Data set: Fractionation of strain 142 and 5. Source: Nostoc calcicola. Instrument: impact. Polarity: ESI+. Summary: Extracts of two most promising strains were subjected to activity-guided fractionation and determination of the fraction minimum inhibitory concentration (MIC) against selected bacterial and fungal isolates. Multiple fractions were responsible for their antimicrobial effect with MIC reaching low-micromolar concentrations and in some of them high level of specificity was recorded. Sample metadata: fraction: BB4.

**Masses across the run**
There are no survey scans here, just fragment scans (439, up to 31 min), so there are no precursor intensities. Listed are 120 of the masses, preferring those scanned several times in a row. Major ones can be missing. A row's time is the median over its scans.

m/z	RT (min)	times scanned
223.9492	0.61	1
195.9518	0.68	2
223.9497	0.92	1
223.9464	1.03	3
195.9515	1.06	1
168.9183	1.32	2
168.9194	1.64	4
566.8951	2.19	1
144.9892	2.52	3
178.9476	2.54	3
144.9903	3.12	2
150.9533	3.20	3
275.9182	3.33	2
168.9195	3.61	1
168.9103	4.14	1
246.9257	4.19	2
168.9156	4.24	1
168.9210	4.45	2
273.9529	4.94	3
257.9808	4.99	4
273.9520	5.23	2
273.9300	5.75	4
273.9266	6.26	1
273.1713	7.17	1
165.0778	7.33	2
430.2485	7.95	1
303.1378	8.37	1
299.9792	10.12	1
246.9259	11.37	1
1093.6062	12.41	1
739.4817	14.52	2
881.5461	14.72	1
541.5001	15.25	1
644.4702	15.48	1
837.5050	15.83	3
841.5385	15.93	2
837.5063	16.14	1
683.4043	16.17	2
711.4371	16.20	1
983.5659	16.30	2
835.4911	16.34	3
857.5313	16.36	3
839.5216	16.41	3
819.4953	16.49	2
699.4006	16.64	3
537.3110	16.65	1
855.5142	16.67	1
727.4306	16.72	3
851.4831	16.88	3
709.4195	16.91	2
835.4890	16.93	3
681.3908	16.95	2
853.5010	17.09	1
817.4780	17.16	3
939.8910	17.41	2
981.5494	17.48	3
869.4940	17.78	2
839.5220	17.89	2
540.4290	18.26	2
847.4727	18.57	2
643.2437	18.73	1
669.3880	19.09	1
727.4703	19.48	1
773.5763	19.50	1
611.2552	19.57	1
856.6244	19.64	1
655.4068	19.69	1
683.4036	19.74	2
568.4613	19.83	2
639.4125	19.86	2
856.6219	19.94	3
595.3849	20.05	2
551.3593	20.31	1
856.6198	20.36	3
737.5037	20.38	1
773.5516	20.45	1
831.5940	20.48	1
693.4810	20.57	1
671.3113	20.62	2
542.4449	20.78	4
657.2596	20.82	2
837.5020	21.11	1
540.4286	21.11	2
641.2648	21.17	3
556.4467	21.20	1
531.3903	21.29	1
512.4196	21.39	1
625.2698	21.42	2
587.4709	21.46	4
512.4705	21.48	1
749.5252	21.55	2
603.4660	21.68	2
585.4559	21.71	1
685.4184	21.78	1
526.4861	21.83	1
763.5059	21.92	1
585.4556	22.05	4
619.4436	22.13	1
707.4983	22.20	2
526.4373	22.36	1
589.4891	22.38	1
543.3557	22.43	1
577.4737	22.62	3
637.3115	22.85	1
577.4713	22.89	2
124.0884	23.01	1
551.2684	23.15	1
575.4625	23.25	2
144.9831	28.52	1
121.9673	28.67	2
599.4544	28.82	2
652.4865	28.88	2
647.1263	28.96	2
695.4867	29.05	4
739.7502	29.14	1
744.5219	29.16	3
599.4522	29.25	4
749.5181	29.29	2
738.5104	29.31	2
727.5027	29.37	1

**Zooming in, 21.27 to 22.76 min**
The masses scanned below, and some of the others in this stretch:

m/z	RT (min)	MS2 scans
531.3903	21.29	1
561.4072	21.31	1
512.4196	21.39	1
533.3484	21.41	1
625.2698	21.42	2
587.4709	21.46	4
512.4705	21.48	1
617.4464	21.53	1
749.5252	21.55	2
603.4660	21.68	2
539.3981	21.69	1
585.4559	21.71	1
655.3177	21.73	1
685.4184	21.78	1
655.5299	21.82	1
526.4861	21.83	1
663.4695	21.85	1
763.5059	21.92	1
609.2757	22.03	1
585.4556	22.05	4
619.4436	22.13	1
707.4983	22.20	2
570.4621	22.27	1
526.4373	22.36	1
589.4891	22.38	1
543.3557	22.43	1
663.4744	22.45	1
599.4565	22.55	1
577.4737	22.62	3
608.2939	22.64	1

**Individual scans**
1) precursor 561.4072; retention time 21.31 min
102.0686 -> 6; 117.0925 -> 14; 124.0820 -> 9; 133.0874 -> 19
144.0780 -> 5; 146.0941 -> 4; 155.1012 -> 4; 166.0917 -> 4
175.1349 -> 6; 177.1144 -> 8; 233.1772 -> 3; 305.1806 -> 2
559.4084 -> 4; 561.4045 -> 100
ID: Tentatively Octaethylene glycol monododecyl ether, CCCCCCCCCCCCOCCOCCOCCOCCOCCOCCOCCOCCO or a related isomer (C28H58O9, [M+Na]+). (p = 0.51).
Peak formulas, by exact mass:
- m/z 117.0925 C6H13O2+
- m/z 175.1349 C9H19O3+
- m/z 561.4045 C28H58NaO9+ (precursor)

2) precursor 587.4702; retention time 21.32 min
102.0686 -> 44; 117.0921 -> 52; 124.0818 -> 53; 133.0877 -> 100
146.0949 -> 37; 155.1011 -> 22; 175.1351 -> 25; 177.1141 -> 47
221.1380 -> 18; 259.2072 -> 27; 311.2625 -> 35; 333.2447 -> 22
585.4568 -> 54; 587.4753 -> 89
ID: Tentative composition C37H63O5+.
Peak formulas, by exact mass:
- m/z 117.0921 C6H13O2+
- m/z 175.1351 C9H19O3+
- m/z 259.2072 C18H27O+
- m/z 311.2625 C19H35O3+
- m/z 333.2447 C21H33O3+
- m/z 587.4753 C37H63O5+ (precursor)

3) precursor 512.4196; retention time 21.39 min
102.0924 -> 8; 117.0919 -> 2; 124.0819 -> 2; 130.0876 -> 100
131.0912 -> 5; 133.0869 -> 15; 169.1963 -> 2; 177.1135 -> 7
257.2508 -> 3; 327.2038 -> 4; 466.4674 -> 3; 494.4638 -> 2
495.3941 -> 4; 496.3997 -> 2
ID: Tentative composition C26H58NO8+. (p = 0.53).
Peak formulas, by exact mass:
- m/z 495.3941 C26H55O8+ (loss of NH3)

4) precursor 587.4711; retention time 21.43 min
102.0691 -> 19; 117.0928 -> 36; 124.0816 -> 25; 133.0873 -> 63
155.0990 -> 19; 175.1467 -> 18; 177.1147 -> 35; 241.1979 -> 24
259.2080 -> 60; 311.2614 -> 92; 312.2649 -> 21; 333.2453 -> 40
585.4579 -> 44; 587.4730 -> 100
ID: C37H63O5+; most likely C37H62O5 as [M+H]+. No structure assigned. (p = 0.93). Likely class: Glycerolipids.
Peak formulas, by exact mass:
- m/z 117.0928 C6H13O2+
- m/z 241.1979 C18H25+
- m/z 259.2080 C18H27O+
- m/z 311.2614 C19H35O3+
- m/z 333.2453 C21H33O3+
- m/z 587.4730 C37H63O5+ (precursor)

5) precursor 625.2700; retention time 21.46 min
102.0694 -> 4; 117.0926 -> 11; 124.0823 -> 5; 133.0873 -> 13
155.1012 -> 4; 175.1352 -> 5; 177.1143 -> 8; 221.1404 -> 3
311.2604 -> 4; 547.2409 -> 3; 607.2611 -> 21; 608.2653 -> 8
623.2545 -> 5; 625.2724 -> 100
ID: Losses from the precursor: H2O to 607.2611. No formula scored well. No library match.

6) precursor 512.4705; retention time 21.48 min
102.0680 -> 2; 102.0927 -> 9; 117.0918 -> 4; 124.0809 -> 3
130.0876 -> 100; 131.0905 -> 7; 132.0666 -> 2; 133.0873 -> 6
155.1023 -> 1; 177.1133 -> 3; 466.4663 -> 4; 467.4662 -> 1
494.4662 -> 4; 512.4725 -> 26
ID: Candidate ion formulas, none certain: C31H62NO4+, score 0.86. If right, neutral C31H61NO4, [M+H]+. Under C31H62NO4+: peaks explained: 494.4662 C31H60NO3+, 130.0876 C6H12NO2+, 117.0918 C6H13O2+, 102.0927 C5H12NO+. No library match.

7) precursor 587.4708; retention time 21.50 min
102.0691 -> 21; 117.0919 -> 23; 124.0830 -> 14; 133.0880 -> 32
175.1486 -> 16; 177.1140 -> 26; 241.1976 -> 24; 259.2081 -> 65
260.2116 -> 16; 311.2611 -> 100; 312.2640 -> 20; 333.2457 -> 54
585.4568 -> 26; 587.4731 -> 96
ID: C37H63O5+; most likely C37H62O5 as [M+H]+. No structure assigned. (p = 0.95). Likely class: Glycerolipids.
Peak formulas, by exact mass:
- m/z 117.0919 C6H13O2+
- m/z 175.1486 C13H19+
- m/z 241.1976 C18H25+
- m/z 259.2081 C18H27O+
- m/z 311.2611 C19H35O3+
- m/z 333.2457 C21H33O3+
- m/z 587.4731 C37H63O5+ (precursor)

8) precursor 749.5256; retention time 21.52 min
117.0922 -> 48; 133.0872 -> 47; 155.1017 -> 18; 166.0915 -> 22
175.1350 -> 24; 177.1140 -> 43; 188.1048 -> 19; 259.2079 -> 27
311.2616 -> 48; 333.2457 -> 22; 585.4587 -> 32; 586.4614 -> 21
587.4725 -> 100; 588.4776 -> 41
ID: Losses from the precursor: C6H10O5 to 587.4725. No formula scored well. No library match.

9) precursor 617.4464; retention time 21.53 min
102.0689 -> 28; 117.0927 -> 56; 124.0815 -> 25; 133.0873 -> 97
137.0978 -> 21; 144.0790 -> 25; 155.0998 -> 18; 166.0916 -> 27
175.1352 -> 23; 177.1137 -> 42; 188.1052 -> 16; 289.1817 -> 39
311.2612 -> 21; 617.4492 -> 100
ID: No formula scored well. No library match.

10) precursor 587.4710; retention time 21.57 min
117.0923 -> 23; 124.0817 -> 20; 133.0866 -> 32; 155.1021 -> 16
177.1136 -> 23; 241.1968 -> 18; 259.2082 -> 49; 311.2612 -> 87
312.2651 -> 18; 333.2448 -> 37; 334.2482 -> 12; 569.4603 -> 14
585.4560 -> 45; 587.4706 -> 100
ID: Tentative composition C37H63O5+.
Peak formulas, by exact mass:
- m/z 117.0923 C6H13O2+
- m/z 241.1968 C18H25+
- m/z 259.2082 C18H27O+
- m/z 311.2612 C19H35O3+
- m/z 333.2448 C21H33O3+
- m/z 569.4603 C37H61O4+ (loss of H2O)
- m/z 587.4706 C37H63O5+ (precursor)

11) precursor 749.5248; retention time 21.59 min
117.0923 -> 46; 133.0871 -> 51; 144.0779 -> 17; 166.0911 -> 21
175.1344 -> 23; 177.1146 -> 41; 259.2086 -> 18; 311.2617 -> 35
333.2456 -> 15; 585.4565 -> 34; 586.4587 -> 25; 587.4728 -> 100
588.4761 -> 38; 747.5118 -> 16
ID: Losses from the precursor: C6H10O5 to 587.4728. No formula scored well. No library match.

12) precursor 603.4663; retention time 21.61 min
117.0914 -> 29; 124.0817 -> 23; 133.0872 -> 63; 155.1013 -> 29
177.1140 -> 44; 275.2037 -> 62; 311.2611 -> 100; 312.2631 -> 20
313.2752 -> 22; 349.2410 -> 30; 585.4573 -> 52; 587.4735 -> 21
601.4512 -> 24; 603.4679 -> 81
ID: Losses from the precursor: H2O to 585.4573. No formula scored well. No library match.

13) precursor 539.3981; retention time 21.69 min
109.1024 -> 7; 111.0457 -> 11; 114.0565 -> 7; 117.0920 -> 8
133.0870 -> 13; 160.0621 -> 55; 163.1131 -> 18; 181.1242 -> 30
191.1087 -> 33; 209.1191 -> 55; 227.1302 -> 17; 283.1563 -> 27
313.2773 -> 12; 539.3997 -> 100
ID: Low-mass fragments fit 114.0565 C5H8NO2+, 109.1024 C8H13+. Candidate ion formulas, none certain: C32H51N4O3+, score 0.12. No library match.

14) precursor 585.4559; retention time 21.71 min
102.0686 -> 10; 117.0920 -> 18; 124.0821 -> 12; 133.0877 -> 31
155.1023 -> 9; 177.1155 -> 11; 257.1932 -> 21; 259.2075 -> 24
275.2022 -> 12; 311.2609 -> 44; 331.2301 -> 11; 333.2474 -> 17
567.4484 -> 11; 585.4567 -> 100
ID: Tentative composition C37H61O5+. (p = 0.75).
Peak formulas, by exact mass:
- m/z 117.0920 C6H13O2+
- m/z 257.1932 C18H25O+
- m/z 259.2075 C18H27O+
- m/z 275.2022 C18H27O2+
- m/z 311.2609 C19H35O3+
- m/z 331.2301 C21H31O3+
- m/z 333.2474 C21H33O3+
- m/z 567.4484 C37H59O4+ (loss of H2O)
- m/z 585.4567 C37H61O5+ (precursor)

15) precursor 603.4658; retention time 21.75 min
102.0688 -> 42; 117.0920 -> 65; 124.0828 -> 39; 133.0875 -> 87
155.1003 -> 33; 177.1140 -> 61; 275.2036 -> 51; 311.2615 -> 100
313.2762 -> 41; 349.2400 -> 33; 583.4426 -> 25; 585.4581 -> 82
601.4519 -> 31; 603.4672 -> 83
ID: Tentative composition C37H63O6+. This ion alone may not settle the call. (p = 0.67).
Peak formulas, by exact mass:
- m/z 117.0920 C6H13O2+
- m/z 275.2036 C18H27O2+
- m/z 311.2615 C19H35O3+
- m/z 313.2762 C19H37O3+
- m/z 349.2400 C21H33O4+
- m/z 585.4581 C37H61O5+ (loss of H2O)
- m/z 603.4672 C37H63O6+ (precursor)

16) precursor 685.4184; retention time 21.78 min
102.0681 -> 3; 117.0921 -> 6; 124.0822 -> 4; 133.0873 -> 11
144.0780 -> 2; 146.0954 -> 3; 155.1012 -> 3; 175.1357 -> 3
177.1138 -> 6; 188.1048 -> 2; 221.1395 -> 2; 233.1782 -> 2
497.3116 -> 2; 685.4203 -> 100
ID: No formula scored well. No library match.

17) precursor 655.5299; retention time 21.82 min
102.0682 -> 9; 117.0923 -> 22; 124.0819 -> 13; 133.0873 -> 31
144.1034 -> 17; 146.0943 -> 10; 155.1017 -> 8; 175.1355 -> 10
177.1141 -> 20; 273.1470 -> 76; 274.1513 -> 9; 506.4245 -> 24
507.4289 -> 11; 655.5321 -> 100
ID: Candidate ion formulas, none certain: C37H71N2O7+, score 0.22. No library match.

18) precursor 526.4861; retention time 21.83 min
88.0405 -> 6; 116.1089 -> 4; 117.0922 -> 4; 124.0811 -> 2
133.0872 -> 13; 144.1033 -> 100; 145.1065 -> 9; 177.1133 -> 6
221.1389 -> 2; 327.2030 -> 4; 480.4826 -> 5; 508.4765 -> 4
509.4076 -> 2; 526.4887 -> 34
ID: Tentative composition C32H64NO4+. (p = 0.65).
Peak formulas, by exact mass:
- m/z 88.0405 C3H6NO2+
- m/z 117.0922 C6H13O2+
- m/z 144.1033 C7H14NO2+
- m/z 480.4826 C31H62NO2+ (loss of CH2O2)
- m/z 508.4765 C32H62NO3+ (loss of H2O)
- m/z 526.4887 C32H64NO4+ (precursor)

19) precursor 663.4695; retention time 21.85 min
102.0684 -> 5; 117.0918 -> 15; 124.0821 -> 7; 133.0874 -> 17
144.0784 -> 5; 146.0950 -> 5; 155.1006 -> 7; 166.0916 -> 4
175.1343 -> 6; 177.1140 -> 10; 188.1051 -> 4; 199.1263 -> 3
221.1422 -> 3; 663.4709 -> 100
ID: Tentative composition C33H68NaO11+. (p = 0.50).
Peak formulas, by exact mass:
- m/z 117.0918 C6H13O2+
- m/z 175.1343 C9H19O3+
- m/z 663.4709 C33H68NaO11+ (precursor)

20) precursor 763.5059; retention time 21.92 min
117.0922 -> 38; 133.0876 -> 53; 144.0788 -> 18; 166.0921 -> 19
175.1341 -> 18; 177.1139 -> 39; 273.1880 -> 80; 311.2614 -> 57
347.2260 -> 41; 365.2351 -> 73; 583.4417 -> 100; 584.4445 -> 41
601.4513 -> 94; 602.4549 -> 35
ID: Losses from the precursor: C6H10O5 to 601.4513, C6H12O6 to 583.4417. No formula scored well. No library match.

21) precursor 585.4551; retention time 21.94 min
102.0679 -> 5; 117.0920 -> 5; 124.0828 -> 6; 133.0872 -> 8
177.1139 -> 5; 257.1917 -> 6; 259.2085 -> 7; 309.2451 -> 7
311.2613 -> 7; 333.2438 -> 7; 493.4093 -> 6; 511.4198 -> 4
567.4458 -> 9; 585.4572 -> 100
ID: Tentative composition C37H61O5+. (p = 0.75).
Peak formulas, by exact mass:
- m/z 117.0920 C6H13O2+
- m/z 257.1917 C18H25O+
- m/z 259.2085 C18H27O+
- m/z 309.2451 C19H33O3+
- m/z 311.2613 C19H35O3+
- m/z 333.2438 C21H33O3+
- m/z 493.4093 C34H53O2+ (loss of C3H8O3)
- m/z 511.4198 C34H55O3+ (loss of C3H6O2)
- m/z 567.4458 C37H59O4+ (loss of H2O)
- m/z 585.4572 C37H61O5+ (precursor)

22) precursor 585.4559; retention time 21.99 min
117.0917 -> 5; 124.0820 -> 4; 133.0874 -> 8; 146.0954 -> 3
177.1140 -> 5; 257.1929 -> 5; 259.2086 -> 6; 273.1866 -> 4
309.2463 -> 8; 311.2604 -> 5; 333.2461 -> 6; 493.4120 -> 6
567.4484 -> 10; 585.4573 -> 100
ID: Tentative composition C37H61O5+.
Peak formulas, by exact mass:
- m/z 117.0917 C6H13O2+
- m/z 257.1929 C18H25O+
- m/z 259.2086 C18H27O+
- m/z 273.1866 C18H25O2+
- m/z 309.2463 C19H33O3+
- m/z 311.2604 C19H35O3+
- m/z 333.2461 C21H33O3+
- m/z 493.4120 C34H53O2+ (loss of C3H8O3)
- m/z 567.4484 C37H59O4+ (loss of H2O)
- m/z 585.4573 C37H61O5+ (precursor)

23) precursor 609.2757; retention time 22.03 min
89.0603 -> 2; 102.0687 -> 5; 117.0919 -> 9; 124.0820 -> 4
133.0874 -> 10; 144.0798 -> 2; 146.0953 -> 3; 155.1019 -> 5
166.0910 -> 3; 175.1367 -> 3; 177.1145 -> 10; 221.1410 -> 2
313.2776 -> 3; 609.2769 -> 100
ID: Low-mass fragments fit 89.0603 C4H9O2+. Commonly read as 89.0603 (polyethylene glycol unit), though other structures fit. No formula scored well. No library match.

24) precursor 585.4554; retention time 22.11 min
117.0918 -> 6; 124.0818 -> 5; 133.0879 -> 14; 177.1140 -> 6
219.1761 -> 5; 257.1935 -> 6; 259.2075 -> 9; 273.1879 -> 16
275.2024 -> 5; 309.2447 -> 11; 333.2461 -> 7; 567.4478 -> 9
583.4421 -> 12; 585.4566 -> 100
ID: Tentative composition C37H61O5+.
Peak formulas, by exact mass:
- m/z 117.0918 C6H13O2+
- m/z 219.1761 C15H23O+
- m/z 257.1935 C18H25O+
- m/z 259.2075 C18H27O+
- m/z 273.1879 C18H25O2+
- m/z 275.2024 C18H27O2+
- m/z 309.2447 C19H33O3+
- m/z 333.2461 C21H33O3+
- m/z 567.4478 C37H59O4+ (loss of H2O)
- m/z 585.4566 C37H61O5+ (precursor)

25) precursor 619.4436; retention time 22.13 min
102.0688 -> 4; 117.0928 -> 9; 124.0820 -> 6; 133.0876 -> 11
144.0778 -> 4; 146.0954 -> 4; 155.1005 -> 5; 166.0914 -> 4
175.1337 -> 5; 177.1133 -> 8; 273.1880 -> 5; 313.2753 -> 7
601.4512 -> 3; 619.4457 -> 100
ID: C31H64NaO10+; most likely C31H64O10 as [M+Na]+. No structure assigned. (p = 0.89).
Peak formulas, by exact mass:
- m/z 117.0928 C6H13O2+
- m/z 175.1337 C9H19O3+
- m/z 273.1880 C18H25O2+
- m/z 313.2753 C19H37O3+

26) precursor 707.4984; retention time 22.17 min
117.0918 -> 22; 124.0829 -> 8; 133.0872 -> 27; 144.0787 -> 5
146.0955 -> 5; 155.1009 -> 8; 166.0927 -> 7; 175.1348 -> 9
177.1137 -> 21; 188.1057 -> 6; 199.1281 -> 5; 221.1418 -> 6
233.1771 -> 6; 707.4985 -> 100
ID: No formula scored well. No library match.

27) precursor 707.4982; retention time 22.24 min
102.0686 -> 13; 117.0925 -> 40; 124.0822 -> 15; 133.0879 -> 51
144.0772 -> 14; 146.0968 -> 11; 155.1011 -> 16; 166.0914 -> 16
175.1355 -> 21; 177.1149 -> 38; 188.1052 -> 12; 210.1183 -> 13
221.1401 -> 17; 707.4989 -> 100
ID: No formula scored well. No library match.

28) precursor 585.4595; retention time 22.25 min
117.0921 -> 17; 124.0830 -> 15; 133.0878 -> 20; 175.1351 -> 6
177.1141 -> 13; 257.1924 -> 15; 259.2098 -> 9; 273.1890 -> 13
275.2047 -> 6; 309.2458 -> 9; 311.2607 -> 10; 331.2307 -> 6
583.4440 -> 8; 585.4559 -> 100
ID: Tentative composition C37H61O5+.
Peak formulas, by exact mass:
- m/z 117.0921 C6H13O2+
- m/z 175.1351 C9H19O3+
- m/z 257.1924 C18H25O+
- m/z 259.2098 C18H27O+
- m/z 273.1890 C18H25O2+
- m/z 275.2047 C18H27O2+
- m/z 309.2458 C19H33O3+
- m/z 311.2607 C19H35O3+
- m/z 331.2307 C21H31O3+
- m/z 585.4559 C37H61O5+ (precursor)

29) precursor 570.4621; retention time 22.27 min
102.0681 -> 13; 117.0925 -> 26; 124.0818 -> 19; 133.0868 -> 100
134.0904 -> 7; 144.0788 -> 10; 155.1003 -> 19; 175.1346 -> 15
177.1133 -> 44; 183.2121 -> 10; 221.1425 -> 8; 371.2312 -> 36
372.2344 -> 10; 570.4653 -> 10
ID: C29H64NO9+; most likely C29H60O9 as [M+NH4]+. No structure assigned. (p = 0.84). Likely class: Organooxygen compounds.
Possible structures for C29H60O9 [M+NH4]+ (probability):
- CCCCCCCCCCCC(C)OCCOCCOCCOCCOCCOCCOCCOCCO 0.27
- CCCCCCCCCCCCCOCCOCCOCCOCCOCCOCCOCCOCCO 0.18
- none of these 0.55
Peak formulas, by exact mass:
- m/z 117.0925 C6H13O2+
- m/z 175.1346 C9H19O3+
- m/z 183.2121 C13H27+
- m/z 371.2312 C16H35O9+
- m/z 570.4653 C29H64NO9+ (precursor)

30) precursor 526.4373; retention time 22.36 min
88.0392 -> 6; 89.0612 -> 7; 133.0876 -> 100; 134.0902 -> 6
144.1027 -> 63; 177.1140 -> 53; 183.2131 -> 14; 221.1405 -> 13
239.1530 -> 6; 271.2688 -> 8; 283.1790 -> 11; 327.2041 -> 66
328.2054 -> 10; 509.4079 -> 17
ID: Losses from the precursor: NH3 to 509.4079. Low-mass fragments fit 89.0612 C4H9O2+, 88.0392 C3H6NO2+. No formula scored well. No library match.

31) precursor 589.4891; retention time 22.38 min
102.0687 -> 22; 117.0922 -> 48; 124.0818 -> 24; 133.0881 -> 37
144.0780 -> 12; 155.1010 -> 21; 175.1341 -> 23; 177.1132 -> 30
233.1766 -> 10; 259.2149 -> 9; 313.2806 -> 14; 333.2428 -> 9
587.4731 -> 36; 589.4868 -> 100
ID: C37H65O5+; most likely C37H64O5 as [M+H]+. No structure assigned. (p = 0.91). Likely class: Glycerolipids. A better scan would help confirm this.
Peak formulas, by exact mass:
- m/z 117.0922 C6H13O2+
- m/z 175.1341 C9H19O3+
- m/z 333.2428 C21H33O3+
- m/z 589.4868 C37H65O5+ (precursor)

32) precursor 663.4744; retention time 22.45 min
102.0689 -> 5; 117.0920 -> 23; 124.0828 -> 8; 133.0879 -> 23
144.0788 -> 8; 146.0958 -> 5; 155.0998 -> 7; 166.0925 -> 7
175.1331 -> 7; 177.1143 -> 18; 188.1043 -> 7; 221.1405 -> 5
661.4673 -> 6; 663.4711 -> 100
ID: Tentative composition C33H68NaO11+. (p = 0.50).
Peak formulas, by exact mass:
- m/z 117.0920 C6H13O2+
- m/z 175.1331 C9H19O3+
- m/z 663.4711 C33H68NaO11+ (precursor)

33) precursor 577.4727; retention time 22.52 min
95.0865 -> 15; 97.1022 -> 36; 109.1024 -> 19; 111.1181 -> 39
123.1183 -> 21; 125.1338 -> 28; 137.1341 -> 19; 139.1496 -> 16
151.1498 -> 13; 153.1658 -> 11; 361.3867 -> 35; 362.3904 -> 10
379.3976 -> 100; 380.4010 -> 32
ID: Level 2: C32H64O8 | [M+H]+ | CC(O)CCCCCCCCCCCCCCCCCCCCCC(O)CCOC1OC(CO)C(O)C(O)C1O Branching and double-bond position are not determined by this spectrum. Belongs to Lipids and lipid-like molecules / Fatty Acyls.
Peak formulas, by exact mass:
- m/z 95.0865 C7H11+
- m/z 97.1022 C7H13+
- m/z 109.1024 C8H13+
- m/z 111.1181 C8H15+
- m/z 123.1183 C9H15+
- m/z 125.1338 C9H17+
- m/z 137.1341 C10H17+
- m/z 139.1496 C10H19+
- m/z 151.1498 C11H19+
- m/z 153.1658 C11H21+
- m/z 379.3976 C26H51O+

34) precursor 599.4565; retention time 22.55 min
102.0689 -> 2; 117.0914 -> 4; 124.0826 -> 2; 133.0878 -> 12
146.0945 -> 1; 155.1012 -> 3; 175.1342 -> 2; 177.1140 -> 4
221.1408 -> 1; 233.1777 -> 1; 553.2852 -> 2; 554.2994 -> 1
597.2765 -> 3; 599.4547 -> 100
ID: Elutes with scan 33, and the two masses fit one molecule, C32H64O8, as [M+H]+ there and [M+Na]+ here. Tentatively CC(O)CCCCCCCCCCCCCCCCCCCCCC(O)CCOC1OC(CO)C(O)C(O)C1O or a related isomer (C32H64O8, [M+Na]+). This ion alone may not settle the call. (p = 0.55).
Peak formulas, by exact mass:
- m/z 117.0914 C6H13O2+
- m/z 175.1342 C9H19O3+
- m/z 599.4547 C32H64NaO8+ (precursor)

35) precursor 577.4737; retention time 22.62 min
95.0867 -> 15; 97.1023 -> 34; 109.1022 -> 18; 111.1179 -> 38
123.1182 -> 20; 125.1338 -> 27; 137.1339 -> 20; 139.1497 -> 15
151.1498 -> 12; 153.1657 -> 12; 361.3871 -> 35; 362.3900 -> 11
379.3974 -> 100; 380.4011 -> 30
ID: Tentatively CC(O)CCCCCCCCCCCCCCCCCCCCCC(O)CCOC1OC(CO)C(O)C(O)C1O or a related isomer (C32H64O8, [M+H]+). (p = 0.60). Likely class: Fatty Acyls.
Possible structures for C32H64O8 [M+H]+ (probability):
- CC(O)CCCCCCCCCCCCCCCCCCCCCC(O)CCOC1OC(CO)C(O)C(O)C1O 0.25
- none of these 0.75
Peak formulas, by exact mass:
- m/z 95.0867 C7H11+
- m/z 97.1023 C7H13+
- m/z 109.1022 C8H13+
- m/z 111.1179 C8H15+
- m/z 123.1182 C9H15+
- m/z 125.1338 C9H17+
- m/z 137.1339 C10H17+
- m/z 139.1497 C10H19+
- m/z 151.1498 C11H19+
- m/z 153.1657 C11H21+
- m/z 379.3974 C26H51O+

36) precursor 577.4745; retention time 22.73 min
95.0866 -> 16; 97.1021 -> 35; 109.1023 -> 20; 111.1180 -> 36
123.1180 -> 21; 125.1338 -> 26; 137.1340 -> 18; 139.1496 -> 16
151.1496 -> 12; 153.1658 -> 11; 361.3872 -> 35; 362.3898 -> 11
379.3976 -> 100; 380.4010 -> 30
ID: Tentatively CC(O)CCCCCCCCCCCCCCCCCCCCCC(O)CCOC1OC(CO)C(O)C(O)C1O or a related isomer (C32H64O8, [M+H]+). (p = 0.60).
Possible structures for C32H64O8 [M+H]+ (probability):
- CC(O)CCCCCCCCCCCCCCCCCCCCCC(O)CCOC1OC(CO)C(O)C(O)C1O 0.25
- none of these 0.75
Peak formulas, by exact mass:
- m/z 95.0866 C7H11+
- m/z 97.1021 C7H13+
- m/z 109.1023 C8H13+
- m/z 111.1180 C8H15+
- m/z 123.1180 C9H15+
- m/z 125.1338 C9H17+
- m/z 137.1340 C10H17+
- m/z 139.1496 C10H19+
- m/z 151.1496 C11H19+
- m/z 153.1658 C11H21+
- m/z 379.3976 C26H51O+

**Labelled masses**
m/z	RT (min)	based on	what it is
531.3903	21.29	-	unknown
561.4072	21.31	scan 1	tentatively Octaethylene glycol monododecyl ether or an isomer, C28H58O9 [M+Na]+, usually a lab contaminant
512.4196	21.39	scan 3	tentatively C26H58NO8+
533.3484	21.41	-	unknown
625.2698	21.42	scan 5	unknown
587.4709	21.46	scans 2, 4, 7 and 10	probably C37H62O5 [M+H]+
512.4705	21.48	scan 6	unknown
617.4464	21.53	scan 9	unknown
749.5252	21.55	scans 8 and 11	unknown
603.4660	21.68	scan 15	tentatively C37H63O6+
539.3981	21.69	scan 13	unknown
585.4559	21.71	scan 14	tentatively C37H61O5+
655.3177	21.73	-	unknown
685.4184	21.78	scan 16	unknown
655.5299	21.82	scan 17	unknown
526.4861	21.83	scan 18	tentatively C32H64NO4+
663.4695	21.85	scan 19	tentatively C33H68NaO11+
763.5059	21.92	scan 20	unknown
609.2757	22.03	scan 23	unknown
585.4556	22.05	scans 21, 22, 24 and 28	tentatively C37H61O5+
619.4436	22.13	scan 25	probably C31H64O10 [M+Na]+
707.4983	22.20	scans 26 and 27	unknown
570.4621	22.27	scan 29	probably C29H60O9 [M+NH4]+
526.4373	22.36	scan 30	unknown
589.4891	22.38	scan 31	probably C37H64O5 [M+H]+
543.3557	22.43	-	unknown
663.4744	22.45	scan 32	tentatively C33H68NaO11+
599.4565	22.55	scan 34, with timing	probably [M+Na]+ of the molecule that gives 577.4737 (C32H64O8)
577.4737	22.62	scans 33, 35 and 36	putatively CC(O)CCCCCCCCCCCCCCCCCCCCCC(O)CCOC1OC(CO)C(O)C(O)C1O or an isomer, C32H64O8 [M+H]+
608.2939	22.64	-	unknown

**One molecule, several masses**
- At 22.62 min, 2 masses probably come from one molecule, putatively CC(O)CCCCCCCCCCCCCCCCCCCCCC(O)CCOC1OC(CO)C(O)C(O)C1O or an isomer (C32H64O8): 577.4737 [M+H]+ and 599.4565 [M+Na]+.